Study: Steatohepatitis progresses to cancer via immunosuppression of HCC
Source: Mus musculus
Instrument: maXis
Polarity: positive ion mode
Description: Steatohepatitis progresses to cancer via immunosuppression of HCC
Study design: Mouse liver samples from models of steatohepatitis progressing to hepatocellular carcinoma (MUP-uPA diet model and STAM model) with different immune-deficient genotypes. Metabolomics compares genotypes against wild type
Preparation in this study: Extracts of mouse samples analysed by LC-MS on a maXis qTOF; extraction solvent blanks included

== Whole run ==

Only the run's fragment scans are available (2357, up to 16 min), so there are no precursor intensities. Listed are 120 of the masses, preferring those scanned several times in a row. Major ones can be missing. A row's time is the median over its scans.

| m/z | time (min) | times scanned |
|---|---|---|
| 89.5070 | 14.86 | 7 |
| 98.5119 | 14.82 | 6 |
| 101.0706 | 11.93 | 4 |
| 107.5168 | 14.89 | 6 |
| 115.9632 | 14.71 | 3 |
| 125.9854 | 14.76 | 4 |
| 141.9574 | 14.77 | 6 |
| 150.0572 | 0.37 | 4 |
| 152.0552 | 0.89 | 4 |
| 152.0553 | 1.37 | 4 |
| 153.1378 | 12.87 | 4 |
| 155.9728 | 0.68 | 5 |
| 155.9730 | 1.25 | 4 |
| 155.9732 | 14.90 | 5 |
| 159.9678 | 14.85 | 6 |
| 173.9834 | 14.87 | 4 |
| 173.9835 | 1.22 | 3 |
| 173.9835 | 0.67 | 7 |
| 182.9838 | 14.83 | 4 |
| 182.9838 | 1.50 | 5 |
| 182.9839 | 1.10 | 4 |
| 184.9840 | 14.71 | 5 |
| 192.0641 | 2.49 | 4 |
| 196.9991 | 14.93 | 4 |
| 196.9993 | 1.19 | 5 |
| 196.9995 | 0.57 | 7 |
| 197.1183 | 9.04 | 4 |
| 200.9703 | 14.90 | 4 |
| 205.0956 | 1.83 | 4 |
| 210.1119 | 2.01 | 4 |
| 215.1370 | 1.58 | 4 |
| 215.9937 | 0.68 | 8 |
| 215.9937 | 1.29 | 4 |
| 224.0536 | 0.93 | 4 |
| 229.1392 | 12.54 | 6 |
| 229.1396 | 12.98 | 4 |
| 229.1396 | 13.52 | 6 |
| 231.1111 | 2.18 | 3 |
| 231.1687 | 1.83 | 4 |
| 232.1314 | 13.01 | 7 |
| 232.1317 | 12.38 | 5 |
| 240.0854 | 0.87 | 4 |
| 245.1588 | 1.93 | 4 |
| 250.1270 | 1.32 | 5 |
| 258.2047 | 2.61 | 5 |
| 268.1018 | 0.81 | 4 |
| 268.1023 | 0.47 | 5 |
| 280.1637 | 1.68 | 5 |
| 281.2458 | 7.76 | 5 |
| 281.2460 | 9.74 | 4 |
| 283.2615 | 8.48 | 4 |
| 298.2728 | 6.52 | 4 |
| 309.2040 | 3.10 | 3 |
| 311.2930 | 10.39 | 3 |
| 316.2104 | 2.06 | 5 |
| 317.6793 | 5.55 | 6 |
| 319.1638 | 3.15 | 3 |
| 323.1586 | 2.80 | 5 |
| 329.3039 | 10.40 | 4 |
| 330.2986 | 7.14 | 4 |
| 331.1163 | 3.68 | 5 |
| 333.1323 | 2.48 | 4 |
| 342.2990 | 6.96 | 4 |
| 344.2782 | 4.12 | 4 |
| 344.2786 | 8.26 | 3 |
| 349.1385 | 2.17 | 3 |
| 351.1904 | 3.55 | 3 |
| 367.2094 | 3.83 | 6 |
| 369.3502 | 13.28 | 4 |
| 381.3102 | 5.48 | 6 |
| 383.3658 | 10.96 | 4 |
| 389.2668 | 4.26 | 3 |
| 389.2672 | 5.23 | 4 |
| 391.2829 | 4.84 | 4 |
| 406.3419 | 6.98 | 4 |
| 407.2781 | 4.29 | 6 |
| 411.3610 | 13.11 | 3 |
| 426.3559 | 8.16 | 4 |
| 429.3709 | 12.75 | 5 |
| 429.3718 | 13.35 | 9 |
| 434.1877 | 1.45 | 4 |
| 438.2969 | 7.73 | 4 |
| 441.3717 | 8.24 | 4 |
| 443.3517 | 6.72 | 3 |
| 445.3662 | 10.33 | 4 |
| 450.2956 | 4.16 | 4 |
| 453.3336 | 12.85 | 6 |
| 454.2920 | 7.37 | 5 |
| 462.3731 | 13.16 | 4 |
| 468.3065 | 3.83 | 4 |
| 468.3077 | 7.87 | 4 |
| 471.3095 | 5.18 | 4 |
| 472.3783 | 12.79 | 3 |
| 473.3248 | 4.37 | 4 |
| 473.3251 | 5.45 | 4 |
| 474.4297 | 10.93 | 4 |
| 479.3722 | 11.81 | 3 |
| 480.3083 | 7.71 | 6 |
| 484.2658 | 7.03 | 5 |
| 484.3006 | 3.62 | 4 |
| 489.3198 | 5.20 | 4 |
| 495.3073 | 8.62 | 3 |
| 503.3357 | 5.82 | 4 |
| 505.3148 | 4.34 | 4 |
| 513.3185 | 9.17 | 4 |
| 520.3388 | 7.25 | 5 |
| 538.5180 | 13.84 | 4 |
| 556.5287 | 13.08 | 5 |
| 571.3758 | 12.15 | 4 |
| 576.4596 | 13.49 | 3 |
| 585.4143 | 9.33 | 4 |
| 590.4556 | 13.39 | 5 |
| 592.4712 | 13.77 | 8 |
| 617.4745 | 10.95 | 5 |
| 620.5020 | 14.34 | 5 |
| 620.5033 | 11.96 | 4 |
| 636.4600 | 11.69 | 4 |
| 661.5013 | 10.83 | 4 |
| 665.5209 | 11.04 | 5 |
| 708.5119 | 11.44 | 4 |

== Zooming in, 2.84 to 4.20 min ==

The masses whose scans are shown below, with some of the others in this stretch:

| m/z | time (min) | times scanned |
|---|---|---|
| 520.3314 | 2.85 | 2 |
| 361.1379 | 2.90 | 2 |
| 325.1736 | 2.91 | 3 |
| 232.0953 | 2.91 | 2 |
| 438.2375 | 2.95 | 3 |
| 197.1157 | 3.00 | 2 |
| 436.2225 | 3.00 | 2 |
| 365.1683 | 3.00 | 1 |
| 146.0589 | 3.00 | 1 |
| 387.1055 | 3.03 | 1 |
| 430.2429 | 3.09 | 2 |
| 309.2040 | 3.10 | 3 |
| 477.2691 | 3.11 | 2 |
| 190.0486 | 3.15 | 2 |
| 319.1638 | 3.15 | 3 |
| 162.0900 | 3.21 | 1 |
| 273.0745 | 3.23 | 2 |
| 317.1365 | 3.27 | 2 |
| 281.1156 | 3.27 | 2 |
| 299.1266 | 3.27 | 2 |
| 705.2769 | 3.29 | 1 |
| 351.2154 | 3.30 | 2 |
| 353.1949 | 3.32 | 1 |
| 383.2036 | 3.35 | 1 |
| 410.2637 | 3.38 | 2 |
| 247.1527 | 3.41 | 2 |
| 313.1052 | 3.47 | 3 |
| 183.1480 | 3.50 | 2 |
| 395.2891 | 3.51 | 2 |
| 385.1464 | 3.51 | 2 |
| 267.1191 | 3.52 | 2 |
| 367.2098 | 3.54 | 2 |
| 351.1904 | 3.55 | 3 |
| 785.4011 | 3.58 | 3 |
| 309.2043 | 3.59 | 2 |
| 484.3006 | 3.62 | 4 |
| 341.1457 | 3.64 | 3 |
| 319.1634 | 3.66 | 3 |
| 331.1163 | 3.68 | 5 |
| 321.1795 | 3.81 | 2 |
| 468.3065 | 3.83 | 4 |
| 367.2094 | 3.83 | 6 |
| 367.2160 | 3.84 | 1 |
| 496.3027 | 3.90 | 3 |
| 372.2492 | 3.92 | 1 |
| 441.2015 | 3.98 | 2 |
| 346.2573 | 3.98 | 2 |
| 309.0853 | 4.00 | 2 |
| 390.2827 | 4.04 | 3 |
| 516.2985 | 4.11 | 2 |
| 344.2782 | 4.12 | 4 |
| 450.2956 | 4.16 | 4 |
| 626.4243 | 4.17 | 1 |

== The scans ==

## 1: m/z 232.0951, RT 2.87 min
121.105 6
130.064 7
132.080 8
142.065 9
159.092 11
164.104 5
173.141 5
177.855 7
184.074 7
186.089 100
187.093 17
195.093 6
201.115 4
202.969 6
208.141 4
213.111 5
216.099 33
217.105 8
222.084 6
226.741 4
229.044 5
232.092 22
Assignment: Composition C13H14NO3+; not identified further. A better scan would help confirm this.
Peaks:
186.089: C12H12NO+ (loss of CH2O2)
132.080: C9H10N+
130.064: C9H8N+
Possible structures for C13H13NO3 [M+H]+ (probability):
Pestallic acid G, CC(=CCC(=O)O)c1cc2cc(N)ccc2o1: 0.12
(4,6-Dimethyl-2-oxo-2H-quinolin-1-yl)-acetic acid, Cc1ccc2c(c1)c(C)cc(=O)n2CC(=O)O: 0.05
none of these: 0.83

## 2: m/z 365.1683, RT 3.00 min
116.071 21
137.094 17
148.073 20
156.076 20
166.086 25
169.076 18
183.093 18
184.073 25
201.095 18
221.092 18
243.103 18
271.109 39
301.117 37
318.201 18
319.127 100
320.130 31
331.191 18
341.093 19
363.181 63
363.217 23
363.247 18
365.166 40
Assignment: Fragments with one fitting formula: 166.086 C9H12NO2+, 156.076 C6H10N3O2+.

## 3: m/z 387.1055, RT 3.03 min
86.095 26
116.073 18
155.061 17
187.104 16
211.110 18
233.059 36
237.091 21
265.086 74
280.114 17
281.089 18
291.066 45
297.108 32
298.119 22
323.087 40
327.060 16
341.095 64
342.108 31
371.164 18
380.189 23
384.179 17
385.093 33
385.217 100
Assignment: Precursor loses CH2O2 + H2O to 323.087. Fragments with one fitting formula: 86.095 C5H12N+. Commonly read as 86.095 (leucine or isoleucine immonium), though other structures fit.

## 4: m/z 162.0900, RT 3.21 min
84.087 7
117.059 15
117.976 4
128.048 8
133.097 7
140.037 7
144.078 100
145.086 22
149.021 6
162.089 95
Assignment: Precursor loses H2O to 144.078. Fragments with one fitting formula: 145.086 C7H13O3+.

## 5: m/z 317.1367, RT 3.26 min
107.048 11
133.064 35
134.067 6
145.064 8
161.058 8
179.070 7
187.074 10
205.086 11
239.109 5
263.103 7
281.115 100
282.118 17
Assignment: Ion C18H21O5+, likely [M+H]+ of C18H20O5; structure open.
Peaks:
281.115: C18H17O3+ (loss of 2 H2O)
205.086: C12H13O3+
187.074: C12H11O2+
161.058: C10H9O2+
145.064: C10H9O+
133.064: C9H9O+
107.048: C7H7O+

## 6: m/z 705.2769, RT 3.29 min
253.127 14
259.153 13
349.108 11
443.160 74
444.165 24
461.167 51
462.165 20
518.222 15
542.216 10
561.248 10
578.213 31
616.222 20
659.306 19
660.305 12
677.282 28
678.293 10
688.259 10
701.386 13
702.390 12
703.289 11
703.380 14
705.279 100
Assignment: Precursor loses CO to 677.282.

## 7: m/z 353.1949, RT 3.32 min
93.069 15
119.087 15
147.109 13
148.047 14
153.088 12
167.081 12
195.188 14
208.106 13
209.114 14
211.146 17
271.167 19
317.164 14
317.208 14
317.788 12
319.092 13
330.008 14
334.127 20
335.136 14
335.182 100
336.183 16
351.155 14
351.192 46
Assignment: Tentative composition C19H29O6+. Some main peaks are unassigned, so the spectrum may be mixed.

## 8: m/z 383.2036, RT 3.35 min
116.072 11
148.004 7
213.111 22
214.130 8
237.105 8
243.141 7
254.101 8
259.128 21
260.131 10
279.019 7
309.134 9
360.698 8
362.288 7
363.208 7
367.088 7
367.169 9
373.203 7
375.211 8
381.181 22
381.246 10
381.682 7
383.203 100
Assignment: Not annotated.

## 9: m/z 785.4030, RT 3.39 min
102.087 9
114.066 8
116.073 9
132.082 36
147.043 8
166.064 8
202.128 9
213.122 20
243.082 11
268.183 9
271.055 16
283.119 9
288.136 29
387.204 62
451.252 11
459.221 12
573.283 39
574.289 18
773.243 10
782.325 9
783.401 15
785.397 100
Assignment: Unknown.

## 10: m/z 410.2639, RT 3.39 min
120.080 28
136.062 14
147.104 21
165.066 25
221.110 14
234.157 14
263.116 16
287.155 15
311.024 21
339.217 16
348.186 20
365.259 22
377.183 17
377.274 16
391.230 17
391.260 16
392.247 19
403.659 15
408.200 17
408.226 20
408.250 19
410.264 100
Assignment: Tentative composition C21H36N3O5+. This ion alone may not settle the call.

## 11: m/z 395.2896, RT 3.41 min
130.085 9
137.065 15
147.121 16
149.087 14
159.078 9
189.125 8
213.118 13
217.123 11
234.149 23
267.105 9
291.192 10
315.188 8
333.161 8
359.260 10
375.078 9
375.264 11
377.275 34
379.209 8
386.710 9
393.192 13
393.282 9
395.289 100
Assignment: Tentative composition C22H39N2O4+. A better scan would help confirm this.

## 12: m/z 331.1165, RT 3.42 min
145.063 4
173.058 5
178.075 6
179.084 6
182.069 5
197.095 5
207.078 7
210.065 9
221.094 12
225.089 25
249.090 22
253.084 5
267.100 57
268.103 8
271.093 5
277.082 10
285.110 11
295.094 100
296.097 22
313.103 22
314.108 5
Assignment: Ion C18H19O6+, likely [M+H]+ of C18H18O6; structure open.
Peaks:
295.094: C18H15O4+ (loss of 2 H2O)
285.110: C17H17O4+ (loss of CH2O2)
267.100: C17H15O3+ (loss of CH2O2 + H2O)
253.084: C16H13O3+ (loss of C2H6O3)
249.090: C17H13O2+
225.089: C15H13O2+
221.094: C16H13O+
197.095: C14H13O+
179.084: C14H11+
173.058: C11H9O2+
Possible structures for C18H18O6 [M+H]+ (probability):
O=C(O)CCc1ccc(O)c(-c2cc(CCC(=O)O)ccc2O)c1: 0.26
O=C(O)CCc1ccc(Oc2cc(CCC(=O)O)ccc2O)cc1: 0.08
none of these: 0.66

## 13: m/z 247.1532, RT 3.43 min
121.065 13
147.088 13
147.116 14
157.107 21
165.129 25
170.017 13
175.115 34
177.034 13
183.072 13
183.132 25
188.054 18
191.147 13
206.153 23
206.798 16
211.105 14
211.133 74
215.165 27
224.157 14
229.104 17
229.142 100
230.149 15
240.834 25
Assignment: Composition C12H23O5+; not identified further. Some main peaks are unassigned, so the spectrum may be mixed.

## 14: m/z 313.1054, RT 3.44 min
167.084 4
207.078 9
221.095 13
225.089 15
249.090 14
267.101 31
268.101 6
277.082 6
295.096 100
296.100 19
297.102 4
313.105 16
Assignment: Composition C18H17O5+; not identified further.
Peaks:
313.105: C18H17O5+ precursor
295.096: C18H15O4+ (loss of H2O)
267.101: C17H15O3+ (loss of CH2O2)
249.090: C17H13O2+ (loss of CH2O2 + H2O)
225.089: C15H13O2+ (loss of C3H4O3)
221.095: C16H13O+ (loss of C2H4O4)
207.078: C15H11O+
167.084: C13H11+

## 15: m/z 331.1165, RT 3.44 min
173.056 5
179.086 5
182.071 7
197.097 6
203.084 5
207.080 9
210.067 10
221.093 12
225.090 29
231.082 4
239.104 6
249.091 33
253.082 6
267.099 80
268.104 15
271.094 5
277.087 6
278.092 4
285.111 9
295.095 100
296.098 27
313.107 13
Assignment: Ion C18H19O6+, likely [M+H]+ of C18H18O6; structure open.
Peaks:
313.107: C18H17O5+ (loss of H2O)
295.095: C18H15O4+ (loss of 2 H2O)
285.111: C17H17O4+ (loss of CH2O2)
271.094: C16H15O4+ (loss of C2H4O2)
267.099: C17H15O3+ (loss of CH2O2 + H2O)
249.091: C17H13O2+
239.104: C16H15O2+ (loss of C2H4O4)
225.090: C15H13O2+
210.067: C14H10O2+•
207.080: C15H11O+
203.084: C16H11+
Possible structures for C18H18O6 [M+H]+ (probability):
O=C(O)CCc1ccc(O)c(-c2cc(CCC(=O)O)ccc2O)c1: 0.26
O=C(O)CCc1ccc(Oc2cc(CCC(=O)O)ccc2O)cc1: 0.08
none of these: 0.66

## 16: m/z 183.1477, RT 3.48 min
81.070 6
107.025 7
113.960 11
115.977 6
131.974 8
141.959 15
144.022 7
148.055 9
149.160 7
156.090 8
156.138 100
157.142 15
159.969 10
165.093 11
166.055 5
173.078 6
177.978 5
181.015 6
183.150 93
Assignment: Fragments with one fitting formula: 156.138 C9H18NO+, 81.070 C6H9+.

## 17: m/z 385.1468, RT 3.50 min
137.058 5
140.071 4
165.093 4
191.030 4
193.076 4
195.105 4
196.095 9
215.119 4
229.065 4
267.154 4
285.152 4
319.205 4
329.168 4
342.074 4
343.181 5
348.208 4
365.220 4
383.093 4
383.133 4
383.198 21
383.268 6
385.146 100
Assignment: Tentative composition C16H26NaO9+. This ion alone may not settle the call.

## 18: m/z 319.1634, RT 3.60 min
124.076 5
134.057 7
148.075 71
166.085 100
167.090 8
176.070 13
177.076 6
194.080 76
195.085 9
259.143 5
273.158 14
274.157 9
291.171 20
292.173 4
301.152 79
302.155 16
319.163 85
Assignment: Ion C17H23N2O4+, likely [M+H]+ of C17H22N2O4; structure open.
Peaks:
319.163: C17H23N2O4+ precursor
301.152: C17H21N2O3+ (loss of H2O)
273.158: C16H21N2O2+ (loss of CH2O2)
259.143: C15H19N2O2+ (loss of C2H4O2)
194.080: C10H12NO3+
176.070: C10H10NO2+
166.085: C9H12NO2+
148.075: C9H10NO+

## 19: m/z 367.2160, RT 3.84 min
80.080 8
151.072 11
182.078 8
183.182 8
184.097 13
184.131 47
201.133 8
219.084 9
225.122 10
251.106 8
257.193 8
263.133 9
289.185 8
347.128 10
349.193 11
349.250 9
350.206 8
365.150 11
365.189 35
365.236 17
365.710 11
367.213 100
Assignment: Not annotated.

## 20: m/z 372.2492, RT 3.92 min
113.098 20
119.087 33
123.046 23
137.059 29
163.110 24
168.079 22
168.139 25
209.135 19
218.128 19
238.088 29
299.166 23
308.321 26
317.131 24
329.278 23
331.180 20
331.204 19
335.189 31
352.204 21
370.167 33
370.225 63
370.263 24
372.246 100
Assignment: No annotation.

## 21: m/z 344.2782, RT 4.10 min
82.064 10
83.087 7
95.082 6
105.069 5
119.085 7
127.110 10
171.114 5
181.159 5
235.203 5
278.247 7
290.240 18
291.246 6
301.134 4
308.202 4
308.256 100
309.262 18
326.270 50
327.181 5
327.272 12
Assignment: Composition C19H38NO4+; not identified further.
Peaks:
308.256: C19H34NO2+ (loss of 2 H2O)
278.247: C18H32NO+
235.203: C16H27O+
127.110: C8H15O+
119.085: C9H11+
105.069: C8H9+
82.064: C5H8N+

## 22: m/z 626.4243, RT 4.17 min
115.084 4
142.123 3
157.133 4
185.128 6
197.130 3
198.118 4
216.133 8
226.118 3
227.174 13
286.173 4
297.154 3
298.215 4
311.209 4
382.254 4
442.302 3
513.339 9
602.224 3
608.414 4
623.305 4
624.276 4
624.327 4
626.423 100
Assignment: Fragments with one fitting formula: 157.133 C8H17N2O+.

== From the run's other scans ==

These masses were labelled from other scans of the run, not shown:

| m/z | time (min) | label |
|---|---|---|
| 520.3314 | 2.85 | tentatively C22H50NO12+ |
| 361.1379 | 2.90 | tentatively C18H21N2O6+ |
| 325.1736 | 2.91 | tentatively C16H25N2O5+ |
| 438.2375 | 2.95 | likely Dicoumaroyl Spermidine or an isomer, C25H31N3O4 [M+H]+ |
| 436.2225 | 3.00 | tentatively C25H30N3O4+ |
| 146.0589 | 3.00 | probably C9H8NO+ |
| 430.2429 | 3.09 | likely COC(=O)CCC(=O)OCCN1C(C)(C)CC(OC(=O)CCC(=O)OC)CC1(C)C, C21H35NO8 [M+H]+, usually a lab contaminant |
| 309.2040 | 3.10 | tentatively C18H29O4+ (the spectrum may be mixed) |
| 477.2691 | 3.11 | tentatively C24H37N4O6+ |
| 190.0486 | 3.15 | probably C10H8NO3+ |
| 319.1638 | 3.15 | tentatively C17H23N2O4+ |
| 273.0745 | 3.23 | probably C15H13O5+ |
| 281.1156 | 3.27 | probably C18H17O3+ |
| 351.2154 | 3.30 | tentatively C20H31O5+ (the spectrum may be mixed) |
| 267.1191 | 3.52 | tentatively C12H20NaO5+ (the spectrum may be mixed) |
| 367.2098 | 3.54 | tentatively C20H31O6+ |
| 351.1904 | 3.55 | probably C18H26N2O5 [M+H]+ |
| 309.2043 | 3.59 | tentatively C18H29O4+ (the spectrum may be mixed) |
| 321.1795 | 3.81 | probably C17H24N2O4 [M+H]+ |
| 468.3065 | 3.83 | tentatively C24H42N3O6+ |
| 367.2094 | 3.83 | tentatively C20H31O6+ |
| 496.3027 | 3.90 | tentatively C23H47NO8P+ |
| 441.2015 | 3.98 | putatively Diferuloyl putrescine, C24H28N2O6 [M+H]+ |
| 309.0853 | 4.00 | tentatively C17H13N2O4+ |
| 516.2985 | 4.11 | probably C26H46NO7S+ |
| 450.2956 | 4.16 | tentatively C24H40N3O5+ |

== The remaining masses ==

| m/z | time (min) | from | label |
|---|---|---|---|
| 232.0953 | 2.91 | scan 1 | probably C13H14NO3+ |
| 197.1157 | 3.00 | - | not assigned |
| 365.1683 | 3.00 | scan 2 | not assigned |
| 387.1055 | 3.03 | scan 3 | not assigned |
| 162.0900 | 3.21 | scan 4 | not assigned |
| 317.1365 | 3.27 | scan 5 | probably C18H20O5 [M+H]+ |
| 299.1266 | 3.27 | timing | probably [M+H-H2O]+ of the molecule that gives 317.1365 (C18H20O5) |
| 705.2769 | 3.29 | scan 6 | not assigned |
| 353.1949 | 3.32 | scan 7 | tentatively C19H29O6+ (the spectrum may be mixed) |
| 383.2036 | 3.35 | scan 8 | not assigned |
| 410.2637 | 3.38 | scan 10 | tentatively C21H36N3O5+ |
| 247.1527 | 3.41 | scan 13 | probably C12H23O5+ (the spectrum may be mixed) |
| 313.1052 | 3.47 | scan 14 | C18H17O5+ |
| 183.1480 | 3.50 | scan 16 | not assigned |
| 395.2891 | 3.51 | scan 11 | tentatively C22H39N2O4+ |
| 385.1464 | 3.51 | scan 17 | tentatively C16H26NaO9+ |
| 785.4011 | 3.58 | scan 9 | not assigned |
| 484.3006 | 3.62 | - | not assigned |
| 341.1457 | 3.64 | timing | probably [M+Na]+ of the molecule that gives 319.1634 (C17H22N2O4) |
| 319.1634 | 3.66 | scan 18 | probably C17H22N2O4 [M+H]+ |
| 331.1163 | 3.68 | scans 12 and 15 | probably C18H18O6 [M+H]+ |
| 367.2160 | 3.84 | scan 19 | not assigned |
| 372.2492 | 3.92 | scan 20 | not assigned |
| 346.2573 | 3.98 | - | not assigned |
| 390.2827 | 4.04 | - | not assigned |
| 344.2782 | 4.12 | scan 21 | C19H38NO4+ |
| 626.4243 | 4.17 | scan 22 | not assigned |

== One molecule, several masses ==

- At 3.27 min, 2 masses probably come from one molecule, C18H20O5: 317.1365 [M+H]+ and 299.1266 [M+H-H2O]+.
- At 3.66 min, 2 masses probably come from one molecule, C17H22N2O4: 319.1634 [M+H]+ and 341.1457 [M+Na]+.